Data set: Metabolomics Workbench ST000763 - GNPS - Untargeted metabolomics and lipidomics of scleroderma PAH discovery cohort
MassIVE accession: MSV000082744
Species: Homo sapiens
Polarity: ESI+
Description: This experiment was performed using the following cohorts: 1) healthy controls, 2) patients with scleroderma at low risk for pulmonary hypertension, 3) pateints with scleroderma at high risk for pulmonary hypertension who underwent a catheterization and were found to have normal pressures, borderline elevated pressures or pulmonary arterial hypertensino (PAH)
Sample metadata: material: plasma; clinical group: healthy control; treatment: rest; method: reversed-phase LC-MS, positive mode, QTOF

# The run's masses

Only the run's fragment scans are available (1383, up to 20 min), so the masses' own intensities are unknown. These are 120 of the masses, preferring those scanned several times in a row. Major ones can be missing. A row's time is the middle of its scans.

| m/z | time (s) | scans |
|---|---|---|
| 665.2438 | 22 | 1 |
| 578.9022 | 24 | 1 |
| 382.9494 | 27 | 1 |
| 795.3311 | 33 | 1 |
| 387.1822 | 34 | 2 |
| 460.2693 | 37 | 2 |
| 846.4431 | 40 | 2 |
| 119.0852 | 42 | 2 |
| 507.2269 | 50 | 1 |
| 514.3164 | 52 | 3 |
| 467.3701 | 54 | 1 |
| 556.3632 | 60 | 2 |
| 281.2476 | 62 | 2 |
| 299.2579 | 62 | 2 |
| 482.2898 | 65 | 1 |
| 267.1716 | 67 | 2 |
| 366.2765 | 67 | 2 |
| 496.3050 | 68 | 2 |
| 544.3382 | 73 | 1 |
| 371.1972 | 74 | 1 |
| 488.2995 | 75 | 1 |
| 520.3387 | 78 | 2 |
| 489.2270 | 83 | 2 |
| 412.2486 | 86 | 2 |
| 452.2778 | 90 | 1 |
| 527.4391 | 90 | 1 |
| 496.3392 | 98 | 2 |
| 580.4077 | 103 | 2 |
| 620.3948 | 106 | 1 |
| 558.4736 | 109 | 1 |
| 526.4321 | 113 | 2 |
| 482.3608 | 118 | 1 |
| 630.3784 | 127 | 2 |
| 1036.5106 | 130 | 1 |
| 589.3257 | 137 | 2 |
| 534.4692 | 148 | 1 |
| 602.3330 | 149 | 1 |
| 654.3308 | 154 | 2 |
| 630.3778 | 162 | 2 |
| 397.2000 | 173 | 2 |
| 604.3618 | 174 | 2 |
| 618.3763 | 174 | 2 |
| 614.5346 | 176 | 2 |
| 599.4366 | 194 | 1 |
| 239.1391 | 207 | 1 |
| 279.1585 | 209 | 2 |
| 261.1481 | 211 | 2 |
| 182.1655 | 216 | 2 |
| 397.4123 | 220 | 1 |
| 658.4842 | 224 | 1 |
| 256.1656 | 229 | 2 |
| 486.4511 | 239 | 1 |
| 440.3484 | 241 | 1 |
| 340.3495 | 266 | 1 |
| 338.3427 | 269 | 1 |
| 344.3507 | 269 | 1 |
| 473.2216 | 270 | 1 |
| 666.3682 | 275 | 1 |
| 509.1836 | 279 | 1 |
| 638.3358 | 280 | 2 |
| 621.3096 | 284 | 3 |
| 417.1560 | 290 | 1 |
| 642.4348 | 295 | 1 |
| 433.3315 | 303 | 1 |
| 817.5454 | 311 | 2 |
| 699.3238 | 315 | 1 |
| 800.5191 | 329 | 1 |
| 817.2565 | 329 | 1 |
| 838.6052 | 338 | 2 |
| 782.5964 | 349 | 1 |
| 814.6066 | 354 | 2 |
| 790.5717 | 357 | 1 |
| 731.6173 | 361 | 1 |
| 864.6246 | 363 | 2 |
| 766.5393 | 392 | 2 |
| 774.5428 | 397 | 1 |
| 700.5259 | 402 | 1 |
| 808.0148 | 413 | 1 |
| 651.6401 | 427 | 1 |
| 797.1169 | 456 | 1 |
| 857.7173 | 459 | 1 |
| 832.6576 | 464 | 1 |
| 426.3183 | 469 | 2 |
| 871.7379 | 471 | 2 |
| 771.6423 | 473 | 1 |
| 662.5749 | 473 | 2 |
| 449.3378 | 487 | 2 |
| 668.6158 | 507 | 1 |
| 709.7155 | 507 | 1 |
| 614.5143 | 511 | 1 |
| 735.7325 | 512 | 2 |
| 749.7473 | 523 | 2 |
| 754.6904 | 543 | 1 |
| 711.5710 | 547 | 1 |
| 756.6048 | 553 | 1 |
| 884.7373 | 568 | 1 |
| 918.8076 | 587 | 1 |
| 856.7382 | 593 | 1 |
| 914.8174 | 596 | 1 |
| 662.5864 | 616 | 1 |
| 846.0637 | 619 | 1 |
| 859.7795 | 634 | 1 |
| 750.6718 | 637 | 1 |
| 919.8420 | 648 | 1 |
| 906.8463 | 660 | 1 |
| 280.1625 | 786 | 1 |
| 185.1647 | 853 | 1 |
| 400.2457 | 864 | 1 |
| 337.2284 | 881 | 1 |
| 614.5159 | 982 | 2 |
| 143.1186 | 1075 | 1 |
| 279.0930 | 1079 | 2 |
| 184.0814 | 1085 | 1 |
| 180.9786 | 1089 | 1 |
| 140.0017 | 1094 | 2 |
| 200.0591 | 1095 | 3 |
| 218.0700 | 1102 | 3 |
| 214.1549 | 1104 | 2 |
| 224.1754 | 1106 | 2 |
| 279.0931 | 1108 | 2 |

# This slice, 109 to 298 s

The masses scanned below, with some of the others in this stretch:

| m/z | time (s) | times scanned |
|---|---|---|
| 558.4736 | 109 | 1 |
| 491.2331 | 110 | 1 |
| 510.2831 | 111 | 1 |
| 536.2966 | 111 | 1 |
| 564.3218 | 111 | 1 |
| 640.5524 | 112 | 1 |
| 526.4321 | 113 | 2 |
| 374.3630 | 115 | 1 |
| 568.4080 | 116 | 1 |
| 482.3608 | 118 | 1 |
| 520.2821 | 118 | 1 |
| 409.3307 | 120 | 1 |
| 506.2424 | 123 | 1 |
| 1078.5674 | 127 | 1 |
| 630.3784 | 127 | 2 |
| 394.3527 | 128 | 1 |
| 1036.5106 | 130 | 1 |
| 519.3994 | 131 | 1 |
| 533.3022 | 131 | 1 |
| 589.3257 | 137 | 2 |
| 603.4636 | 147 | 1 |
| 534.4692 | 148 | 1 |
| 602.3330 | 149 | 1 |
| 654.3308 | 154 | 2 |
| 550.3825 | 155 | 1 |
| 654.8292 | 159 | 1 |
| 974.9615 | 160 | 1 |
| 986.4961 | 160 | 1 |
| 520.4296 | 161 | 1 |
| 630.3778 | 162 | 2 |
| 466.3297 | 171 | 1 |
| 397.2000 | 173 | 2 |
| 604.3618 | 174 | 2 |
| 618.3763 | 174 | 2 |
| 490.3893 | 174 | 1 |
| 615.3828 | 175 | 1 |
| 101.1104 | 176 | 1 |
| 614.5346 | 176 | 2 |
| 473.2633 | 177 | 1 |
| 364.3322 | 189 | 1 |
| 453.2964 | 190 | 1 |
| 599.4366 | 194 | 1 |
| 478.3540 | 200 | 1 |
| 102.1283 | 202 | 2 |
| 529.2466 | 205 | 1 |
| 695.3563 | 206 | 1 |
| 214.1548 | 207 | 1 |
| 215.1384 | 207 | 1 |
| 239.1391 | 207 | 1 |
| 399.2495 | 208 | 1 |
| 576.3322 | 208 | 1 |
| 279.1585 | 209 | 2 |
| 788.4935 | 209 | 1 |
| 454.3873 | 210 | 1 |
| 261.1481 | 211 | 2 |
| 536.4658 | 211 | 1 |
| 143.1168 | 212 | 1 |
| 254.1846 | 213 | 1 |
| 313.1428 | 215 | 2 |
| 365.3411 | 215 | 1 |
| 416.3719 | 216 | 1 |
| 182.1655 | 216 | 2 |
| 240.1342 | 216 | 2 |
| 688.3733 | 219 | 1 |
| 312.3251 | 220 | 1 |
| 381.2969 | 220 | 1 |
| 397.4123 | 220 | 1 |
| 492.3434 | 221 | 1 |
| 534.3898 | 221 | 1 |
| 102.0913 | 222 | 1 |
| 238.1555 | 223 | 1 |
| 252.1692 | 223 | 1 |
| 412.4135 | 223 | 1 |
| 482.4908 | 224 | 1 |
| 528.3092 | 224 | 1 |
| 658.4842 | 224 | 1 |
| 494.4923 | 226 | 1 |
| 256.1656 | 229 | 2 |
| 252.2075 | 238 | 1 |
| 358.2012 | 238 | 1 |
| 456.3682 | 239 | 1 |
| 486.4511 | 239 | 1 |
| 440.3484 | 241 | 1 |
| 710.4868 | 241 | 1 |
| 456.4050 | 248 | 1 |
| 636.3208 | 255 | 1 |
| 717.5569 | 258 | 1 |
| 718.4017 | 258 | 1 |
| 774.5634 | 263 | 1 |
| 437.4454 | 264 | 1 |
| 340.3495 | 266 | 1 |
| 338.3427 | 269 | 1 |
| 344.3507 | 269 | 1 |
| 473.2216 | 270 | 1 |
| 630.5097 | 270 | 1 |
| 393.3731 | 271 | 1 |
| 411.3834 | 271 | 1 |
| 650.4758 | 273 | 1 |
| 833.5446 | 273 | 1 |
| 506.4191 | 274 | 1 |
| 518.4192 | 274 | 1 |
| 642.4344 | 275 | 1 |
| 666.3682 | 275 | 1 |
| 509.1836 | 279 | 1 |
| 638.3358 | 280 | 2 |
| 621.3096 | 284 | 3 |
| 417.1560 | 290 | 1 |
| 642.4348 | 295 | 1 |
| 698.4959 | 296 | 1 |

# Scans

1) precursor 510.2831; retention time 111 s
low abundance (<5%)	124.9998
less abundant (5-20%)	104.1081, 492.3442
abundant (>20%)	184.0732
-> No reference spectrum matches. Tentative formulas, best first: C23H45NO9P+ 0.23.

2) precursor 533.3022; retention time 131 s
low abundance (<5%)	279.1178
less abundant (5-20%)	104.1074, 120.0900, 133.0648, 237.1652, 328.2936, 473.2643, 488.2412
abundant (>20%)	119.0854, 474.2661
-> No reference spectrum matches. Formula: undetermined. Small ions: 119.0854 C9H11+, 104.1074 C5H14NO+.

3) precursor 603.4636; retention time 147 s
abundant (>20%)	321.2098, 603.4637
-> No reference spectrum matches. Tentative formulas, best first: C34H67O6S+ 0.10.

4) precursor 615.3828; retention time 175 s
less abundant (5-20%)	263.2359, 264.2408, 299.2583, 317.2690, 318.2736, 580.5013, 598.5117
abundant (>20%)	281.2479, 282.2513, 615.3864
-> The ion is C34H56NaO8+. This ion alone may not settle the call.

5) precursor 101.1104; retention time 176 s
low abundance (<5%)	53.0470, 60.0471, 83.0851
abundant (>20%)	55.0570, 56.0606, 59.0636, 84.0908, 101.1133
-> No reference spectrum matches. Formula: undetermined. Mass differences fit C3H6 to 59.0636.

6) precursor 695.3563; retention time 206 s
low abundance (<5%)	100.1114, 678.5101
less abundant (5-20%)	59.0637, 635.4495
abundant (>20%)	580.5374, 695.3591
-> Ion formula probably C35H57N2O8P2+. This ion alone may not settle the call.

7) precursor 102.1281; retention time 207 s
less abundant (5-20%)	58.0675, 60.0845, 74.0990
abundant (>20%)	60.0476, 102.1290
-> Ion formula probably C6H16N+.

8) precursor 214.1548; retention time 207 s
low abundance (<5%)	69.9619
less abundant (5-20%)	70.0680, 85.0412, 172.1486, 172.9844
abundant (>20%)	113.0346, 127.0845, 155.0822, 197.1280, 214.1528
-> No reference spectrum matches. Formula: undetermined. Mass differences fit NH3 to 197.1280, C3H9N to 155.0822. Small ions: 113.0346 C4H5N2O2+.

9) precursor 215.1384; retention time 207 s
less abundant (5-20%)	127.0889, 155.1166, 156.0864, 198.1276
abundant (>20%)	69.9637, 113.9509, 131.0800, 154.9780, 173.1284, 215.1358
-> Ion formula probably C10H19N2O3+. This ion alone may not settle the call. Much of the strong signal is not assigned to this ion.

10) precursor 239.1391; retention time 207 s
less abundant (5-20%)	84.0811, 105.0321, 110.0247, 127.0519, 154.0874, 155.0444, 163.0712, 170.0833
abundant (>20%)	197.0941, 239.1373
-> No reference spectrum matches. Formula: undetermined. Small ions: 155.0444 C6H7N2O3+, 84.0811 C5H10N+.

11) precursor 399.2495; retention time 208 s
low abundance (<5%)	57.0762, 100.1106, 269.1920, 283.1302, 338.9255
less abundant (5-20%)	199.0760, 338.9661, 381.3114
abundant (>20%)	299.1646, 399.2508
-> The ion is C18H40O7P+. This scan alone may not settle the call.

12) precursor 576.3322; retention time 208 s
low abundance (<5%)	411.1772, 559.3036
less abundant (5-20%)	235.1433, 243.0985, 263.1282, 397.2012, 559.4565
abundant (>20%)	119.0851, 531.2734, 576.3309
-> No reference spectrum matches. Formula: undetermined. Mass differences fit C2H7N to 531.2734. Small ions: 119.0851 C9H11+.

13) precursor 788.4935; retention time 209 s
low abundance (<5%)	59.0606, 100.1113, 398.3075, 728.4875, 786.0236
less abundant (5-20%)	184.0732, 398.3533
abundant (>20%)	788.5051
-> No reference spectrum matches. Formula: undetermined. Small ions: 100.1113 C6H14N+, 59.0606 C2H7N2+.

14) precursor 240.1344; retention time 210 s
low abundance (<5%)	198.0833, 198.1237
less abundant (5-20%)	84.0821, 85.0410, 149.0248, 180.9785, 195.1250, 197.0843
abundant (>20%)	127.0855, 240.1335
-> Ion formula probably C11H18N3O3+. This scan alone may not settle the call.

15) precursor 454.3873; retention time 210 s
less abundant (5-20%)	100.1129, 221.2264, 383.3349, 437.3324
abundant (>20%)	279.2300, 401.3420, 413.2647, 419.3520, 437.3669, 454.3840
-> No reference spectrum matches. Formula: undetermined. Mass differences fit H2O + NH3 to 419.3520. Small ions: 100.1129 C6H14N+.

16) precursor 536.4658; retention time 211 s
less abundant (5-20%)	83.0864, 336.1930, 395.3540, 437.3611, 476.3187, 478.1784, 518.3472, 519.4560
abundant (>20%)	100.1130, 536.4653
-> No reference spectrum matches. Formula: undetermined. Small ions: 100.1130 C6H14N+, 83.0864 C6H11+.

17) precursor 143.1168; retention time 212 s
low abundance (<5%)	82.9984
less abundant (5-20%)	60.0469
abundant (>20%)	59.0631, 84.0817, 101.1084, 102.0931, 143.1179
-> Ion formula probably C7H15N2O+. The call may need more than this one scan.

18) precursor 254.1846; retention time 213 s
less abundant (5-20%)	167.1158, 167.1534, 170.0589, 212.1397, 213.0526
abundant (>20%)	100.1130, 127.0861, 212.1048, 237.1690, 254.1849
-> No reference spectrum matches. Formula: undetermined. Small ions: 100.1130 C6H14N+.

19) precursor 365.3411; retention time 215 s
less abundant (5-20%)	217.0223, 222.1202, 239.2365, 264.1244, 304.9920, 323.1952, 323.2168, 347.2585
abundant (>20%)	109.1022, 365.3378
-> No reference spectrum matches. Formula: undetermined.

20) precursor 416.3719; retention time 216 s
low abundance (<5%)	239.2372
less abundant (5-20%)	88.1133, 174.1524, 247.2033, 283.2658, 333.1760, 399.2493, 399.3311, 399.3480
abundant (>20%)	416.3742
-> Ion formula probably C24H50NO4+. This scan alone may not settle the call.

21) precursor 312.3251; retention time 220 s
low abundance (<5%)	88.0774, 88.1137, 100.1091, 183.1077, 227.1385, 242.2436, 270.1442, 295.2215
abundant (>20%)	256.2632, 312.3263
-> Likely formula C20H41NO ([M+H]+, ion C20H42NO+).
Fragment ions: 256.2632 C16H34NO+ loss of C4H8 | 312.3263 C20H42NO+ precursor
Structure candidates for C20H41NO [M+H]+, most likely first: 0.39 N-butylhexadecanamide, CCCCCCCCCCCCCCCC(=O)NCCCC | 0.61 something else

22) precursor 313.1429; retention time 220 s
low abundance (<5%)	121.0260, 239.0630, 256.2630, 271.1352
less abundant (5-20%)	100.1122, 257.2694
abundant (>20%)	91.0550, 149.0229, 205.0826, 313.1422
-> [M+H]+ of C19H20O4; a weak lead is Benzyl butyl phthalate, CCCCOC(=O)c1ccccc1C(=O)OCc1ccccc1 or something close to it. This scan alone may not settle the call.
Fragment ions: 91.0550 C7H7+ | 149.0229 C8H5O3+ loss of C11H16O | 313.1422 C19H21O4+ precursor

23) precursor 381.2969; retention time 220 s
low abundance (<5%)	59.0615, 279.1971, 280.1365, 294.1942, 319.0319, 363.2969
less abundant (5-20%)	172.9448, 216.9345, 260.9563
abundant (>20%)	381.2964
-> The ion is C21H42NaO4+. This ion alone may not settle the call.

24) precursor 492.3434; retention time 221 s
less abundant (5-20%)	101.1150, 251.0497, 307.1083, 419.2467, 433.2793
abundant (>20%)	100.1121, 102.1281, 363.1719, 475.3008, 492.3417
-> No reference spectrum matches. Formula: undetermined. Small ions: 102.1281 C6H16N+, 100.1121 C6H14N+.

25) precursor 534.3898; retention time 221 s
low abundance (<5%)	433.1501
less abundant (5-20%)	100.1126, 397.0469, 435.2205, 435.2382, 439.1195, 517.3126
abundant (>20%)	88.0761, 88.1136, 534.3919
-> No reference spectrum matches. Formula: undetermined. Small ions: 100.1126 C6H14N+, 88.0761 C4H10NO+.

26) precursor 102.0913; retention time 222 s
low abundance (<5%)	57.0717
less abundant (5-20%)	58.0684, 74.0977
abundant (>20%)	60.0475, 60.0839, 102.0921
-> Ion formula probably C5H12NO+.

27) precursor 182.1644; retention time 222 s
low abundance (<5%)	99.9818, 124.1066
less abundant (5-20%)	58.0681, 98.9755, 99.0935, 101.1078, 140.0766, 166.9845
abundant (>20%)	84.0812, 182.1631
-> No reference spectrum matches. Formula: undetermined. Small ions: 101.1078 C5H13N2+, 84.0812 C5H10N+.

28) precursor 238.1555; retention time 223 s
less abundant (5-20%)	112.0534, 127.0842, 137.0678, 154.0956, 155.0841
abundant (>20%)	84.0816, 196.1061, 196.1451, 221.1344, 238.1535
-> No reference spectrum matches. Formula: undetermined. Mass differences fit C2H2O to 196.1451. Small ions: 84.0816 C5H10N+.

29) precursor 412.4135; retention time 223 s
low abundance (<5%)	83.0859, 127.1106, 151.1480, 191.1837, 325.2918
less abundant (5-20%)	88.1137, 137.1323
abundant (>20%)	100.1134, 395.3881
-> Likely formula C26H50O2 ([M+NH4]+, ion C26H54NO2+). This scan alone may not settle the call.
Fragment ions: 83.0859 C6H11+ | 137.1323 C10H17+ | 151.1480 C11H19+ | 395.3881 C26H51O2+ loss of NH3

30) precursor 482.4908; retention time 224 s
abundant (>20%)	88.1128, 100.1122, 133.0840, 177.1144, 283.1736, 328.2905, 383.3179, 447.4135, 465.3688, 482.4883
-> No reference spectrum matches. Formula: undetermined. Small ions: 100.1122 C6H14N+, 88.1128 C5H14N+.

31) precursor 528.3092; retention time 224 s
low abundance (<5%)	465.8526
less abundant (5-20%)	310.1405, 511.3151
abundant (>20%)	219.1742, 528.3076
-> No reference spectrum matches. Tentative formulas, best first: C27H47NO7P+ 0.32.

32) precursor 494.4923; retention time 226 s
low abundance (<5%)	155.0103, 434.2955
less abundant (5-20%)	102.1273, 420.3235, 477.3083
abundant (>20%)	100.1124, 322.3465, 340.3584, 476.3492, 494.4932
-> Ion formula probably C32H64NO2+.
Fragment ions: 100.1124 C6H14N+ | 102.1273 C6H16N+ | 322.3465 C22H44N+ loss of C10H20O2 | 340.3584 C22H46NO+ loss of C10H18O | 494.4932 C32H64NO2+ precursor

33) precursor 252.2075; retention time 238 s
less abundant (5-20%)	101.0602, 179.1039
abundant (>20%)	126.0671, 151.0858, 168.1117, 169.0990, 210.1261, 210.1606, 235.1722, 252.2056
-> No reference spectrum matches. Formula: undetermined. Mass differences fit C3H6 to 210.1606.

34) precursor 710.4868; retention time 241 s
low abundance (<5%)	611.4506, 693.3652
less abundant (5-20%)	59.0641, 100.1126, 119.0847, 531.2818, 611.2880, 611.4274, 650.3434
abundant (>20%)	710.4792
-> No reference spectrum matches. Formula: undetermined. Small ions: 119.0847 C9H11+, 100.1126 C6H14N+.

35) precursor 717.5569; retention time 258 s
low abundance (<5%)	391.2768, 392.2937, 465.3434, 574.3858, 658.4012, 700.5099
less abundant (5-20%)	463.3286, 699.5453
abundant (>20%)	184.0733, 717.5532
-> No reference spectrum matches. Tentative formulas, best first: C39H78N2O7P+ 0.18. Mass differences fit H2O to 699.5453.

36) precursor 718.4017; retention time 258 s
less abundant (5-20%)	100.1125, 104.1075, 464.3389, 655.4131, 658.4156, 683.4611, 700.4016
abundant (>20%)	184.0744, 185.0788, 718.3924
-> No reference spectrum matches. Formula: undetermined. Small ions: 104.1075 C5H14NO+, 100.1125 C6H14N+.

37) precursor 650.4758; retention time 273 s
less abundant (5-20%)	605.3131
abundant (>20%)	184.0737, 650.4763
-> Ion formula probably C34H69NO8P+. Likely class: Glycerophospholipids.
Fragment ions: 184.0737 C5H15NO4P+ | 650.4763 C34H69NO8P+ precursor

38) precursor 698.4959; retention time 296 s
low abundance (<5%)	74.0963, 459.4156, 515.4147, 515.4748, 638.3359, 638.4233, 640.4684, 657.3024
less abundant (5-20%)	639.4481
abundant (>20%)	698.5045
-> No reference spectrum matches. Formula: undetermined. Small ions: 74.0963 C4H12N+.

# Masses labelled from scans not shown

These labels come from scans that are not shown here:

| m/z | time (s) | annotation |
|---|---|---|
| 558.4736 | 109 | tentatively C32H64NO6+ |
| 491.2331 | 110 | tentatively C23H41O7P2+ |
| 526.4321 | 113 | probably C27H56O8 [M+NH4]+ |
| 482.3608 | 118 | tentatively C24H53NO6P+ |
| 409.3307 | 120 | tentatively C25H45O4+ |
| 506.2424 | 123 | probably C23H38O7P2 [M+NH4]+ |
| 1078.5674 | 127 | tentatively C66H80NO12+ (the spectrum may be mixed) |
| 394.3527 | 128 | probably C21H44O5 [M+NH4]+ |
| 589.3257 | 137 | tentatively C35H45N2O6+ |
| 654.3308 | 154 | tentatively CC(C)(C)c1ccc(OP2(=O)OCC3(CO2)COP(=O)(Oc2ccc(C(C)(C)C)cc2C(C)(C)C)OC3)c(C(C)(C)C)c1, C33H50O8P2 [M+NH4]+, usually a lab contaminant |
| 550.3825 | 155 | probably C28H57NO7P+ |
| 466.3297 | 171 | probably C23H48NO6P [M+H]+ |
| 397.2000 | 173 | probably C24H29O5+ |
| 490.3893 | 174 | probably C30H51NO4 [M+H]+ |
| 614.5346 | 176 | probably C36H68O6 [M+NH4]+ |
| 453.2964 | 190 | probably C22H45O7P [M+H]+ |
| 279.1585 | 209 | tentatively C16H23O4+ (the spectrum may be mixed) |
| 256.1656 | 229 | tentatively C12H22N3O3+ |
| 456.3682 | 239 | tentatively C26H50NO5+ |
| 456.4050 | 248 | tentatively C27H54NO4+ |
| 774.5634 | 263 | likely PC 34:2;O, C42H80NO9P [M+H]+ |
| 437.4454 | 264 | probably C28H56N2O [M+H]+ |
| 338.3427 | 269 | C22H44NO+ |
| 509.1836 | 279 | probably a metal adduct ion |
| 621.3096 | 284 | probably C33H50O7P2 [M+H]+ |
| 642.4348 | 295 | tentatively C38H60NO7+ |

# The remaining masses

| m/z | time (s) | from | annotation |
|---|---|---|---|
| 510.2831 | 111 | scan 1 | unassigned |
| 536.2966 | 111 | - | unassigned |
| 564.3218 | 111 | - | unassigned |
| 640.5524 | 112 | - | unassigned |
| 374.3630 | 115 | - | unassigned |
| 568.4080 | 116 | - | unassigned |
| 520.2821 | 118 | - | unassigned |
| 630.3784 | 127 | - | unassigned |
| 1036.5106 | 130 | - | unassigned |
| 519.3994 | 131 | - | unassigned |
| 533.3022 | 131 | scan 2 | unassigned |
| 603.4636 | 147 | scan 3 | unassigned |
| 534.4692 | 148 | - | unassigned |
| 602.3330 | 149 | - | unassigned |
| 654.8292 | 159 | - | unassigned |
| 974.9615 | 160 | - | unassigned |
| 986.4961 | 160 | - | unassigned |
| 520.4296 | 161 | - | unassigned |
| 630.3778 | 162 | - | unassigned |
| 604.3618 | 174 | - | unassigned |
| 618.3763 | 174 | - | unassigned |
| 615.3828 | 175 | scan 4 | probably C34H56NaO8+ |
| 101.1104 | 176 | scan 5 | unassigned |
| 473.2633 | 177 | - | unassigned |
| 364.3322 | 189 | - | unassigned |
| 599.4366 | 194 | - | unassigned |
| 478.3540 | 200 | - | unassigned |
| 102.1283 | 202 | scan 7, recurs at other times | tentatively C6H16N+ (perhaps background, or a peak's tail) |
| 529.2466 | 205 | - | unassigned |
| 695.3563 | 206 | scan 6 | tentatively C35H57N2O8P2+ |
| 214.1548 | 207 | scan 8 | unassigned |
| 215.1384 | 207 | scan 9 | tentatively C10H19N2O3+ (the spectrum may be mixed) |
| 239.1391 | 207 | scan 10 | unassigned |
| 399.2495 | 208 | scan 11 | probably C18H40O7P+ |
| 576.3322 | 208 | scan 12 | unassigned |
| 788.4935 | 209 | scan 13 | unassigned |
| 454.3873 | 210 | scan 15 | unassigned |
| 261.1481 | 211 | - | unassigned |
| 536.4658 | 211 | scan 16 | unassigned |
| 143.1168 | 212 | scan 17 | tentatively C7H15N2O+ |
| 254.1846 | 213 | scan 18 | unassigned |
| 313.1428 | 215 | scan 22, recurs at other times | tentatively Benzyl butyl phthalate or an isomer, C19H20O4 [M+H]+, usually a lab contaminant (perhaps background, or a peak's tail) |
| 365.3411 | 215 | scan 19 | unassigned |
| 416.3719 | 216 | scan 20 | tentatively C24H50NO4+ |
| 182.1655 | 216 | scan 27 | unassigned |
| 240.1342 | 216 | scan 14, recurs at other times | tentatively C11H18N3O3+ (perhaps background, or a peak's tail) |
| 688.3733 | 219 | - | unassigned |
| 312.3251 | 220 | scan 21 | probably C20H41NO [M+H]+ |
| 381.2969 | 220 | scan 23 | probably C21H42NaO4+ |
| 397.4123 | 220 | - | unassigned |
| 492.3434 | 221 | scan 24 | unassigned |
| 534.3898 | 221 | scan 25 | unassigned |
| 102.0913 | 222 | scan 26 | tentatively C5H12NO+ |
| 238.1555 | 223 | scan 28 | unassigned |
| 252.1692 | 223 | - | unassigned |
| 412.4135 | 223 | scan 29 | probably C26H50O2 [M+NH4]+ |
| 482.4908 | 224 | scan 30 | unassigned |
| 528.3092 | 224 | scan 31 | unassigned |
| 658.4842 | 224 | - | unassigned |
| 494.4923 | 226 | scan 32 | tentatively C32H64NO2+ |
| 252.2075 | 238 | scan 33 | unassigned |
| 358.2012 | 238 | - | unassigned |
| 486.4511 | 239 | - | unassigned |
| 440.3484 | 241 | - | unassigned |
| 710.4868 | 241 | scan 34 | unassigned |
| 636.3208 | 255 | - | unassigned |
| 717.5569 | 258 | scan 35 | unassigned |
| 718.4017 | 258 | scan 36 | unassigned |
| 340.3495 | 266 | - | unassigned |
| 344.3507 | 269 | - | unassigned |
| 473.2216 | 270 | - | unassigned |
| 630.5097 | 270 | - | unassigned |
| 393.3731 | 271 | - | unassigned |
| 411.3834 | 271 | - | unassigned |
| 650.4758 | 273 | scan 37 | tentatively C34H69NO8P+ |
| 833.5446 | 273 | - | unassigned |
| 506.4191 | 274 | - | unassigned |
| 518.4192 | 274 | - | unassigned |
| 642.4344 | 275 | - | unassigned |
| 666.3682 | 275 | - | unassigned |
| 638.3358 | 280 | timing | probably [M+NH4]+ of the molecule that gives 621.3096 (C33H50O7P2) |
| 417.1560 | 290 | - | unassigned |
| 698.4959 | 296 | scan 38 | unassigned |

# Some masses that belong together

- At 284 s, 2 masses probably come from one molecule, C33H50O7P2: 621.3096 [M+H]+ and 638.3358 [M+NH4]+.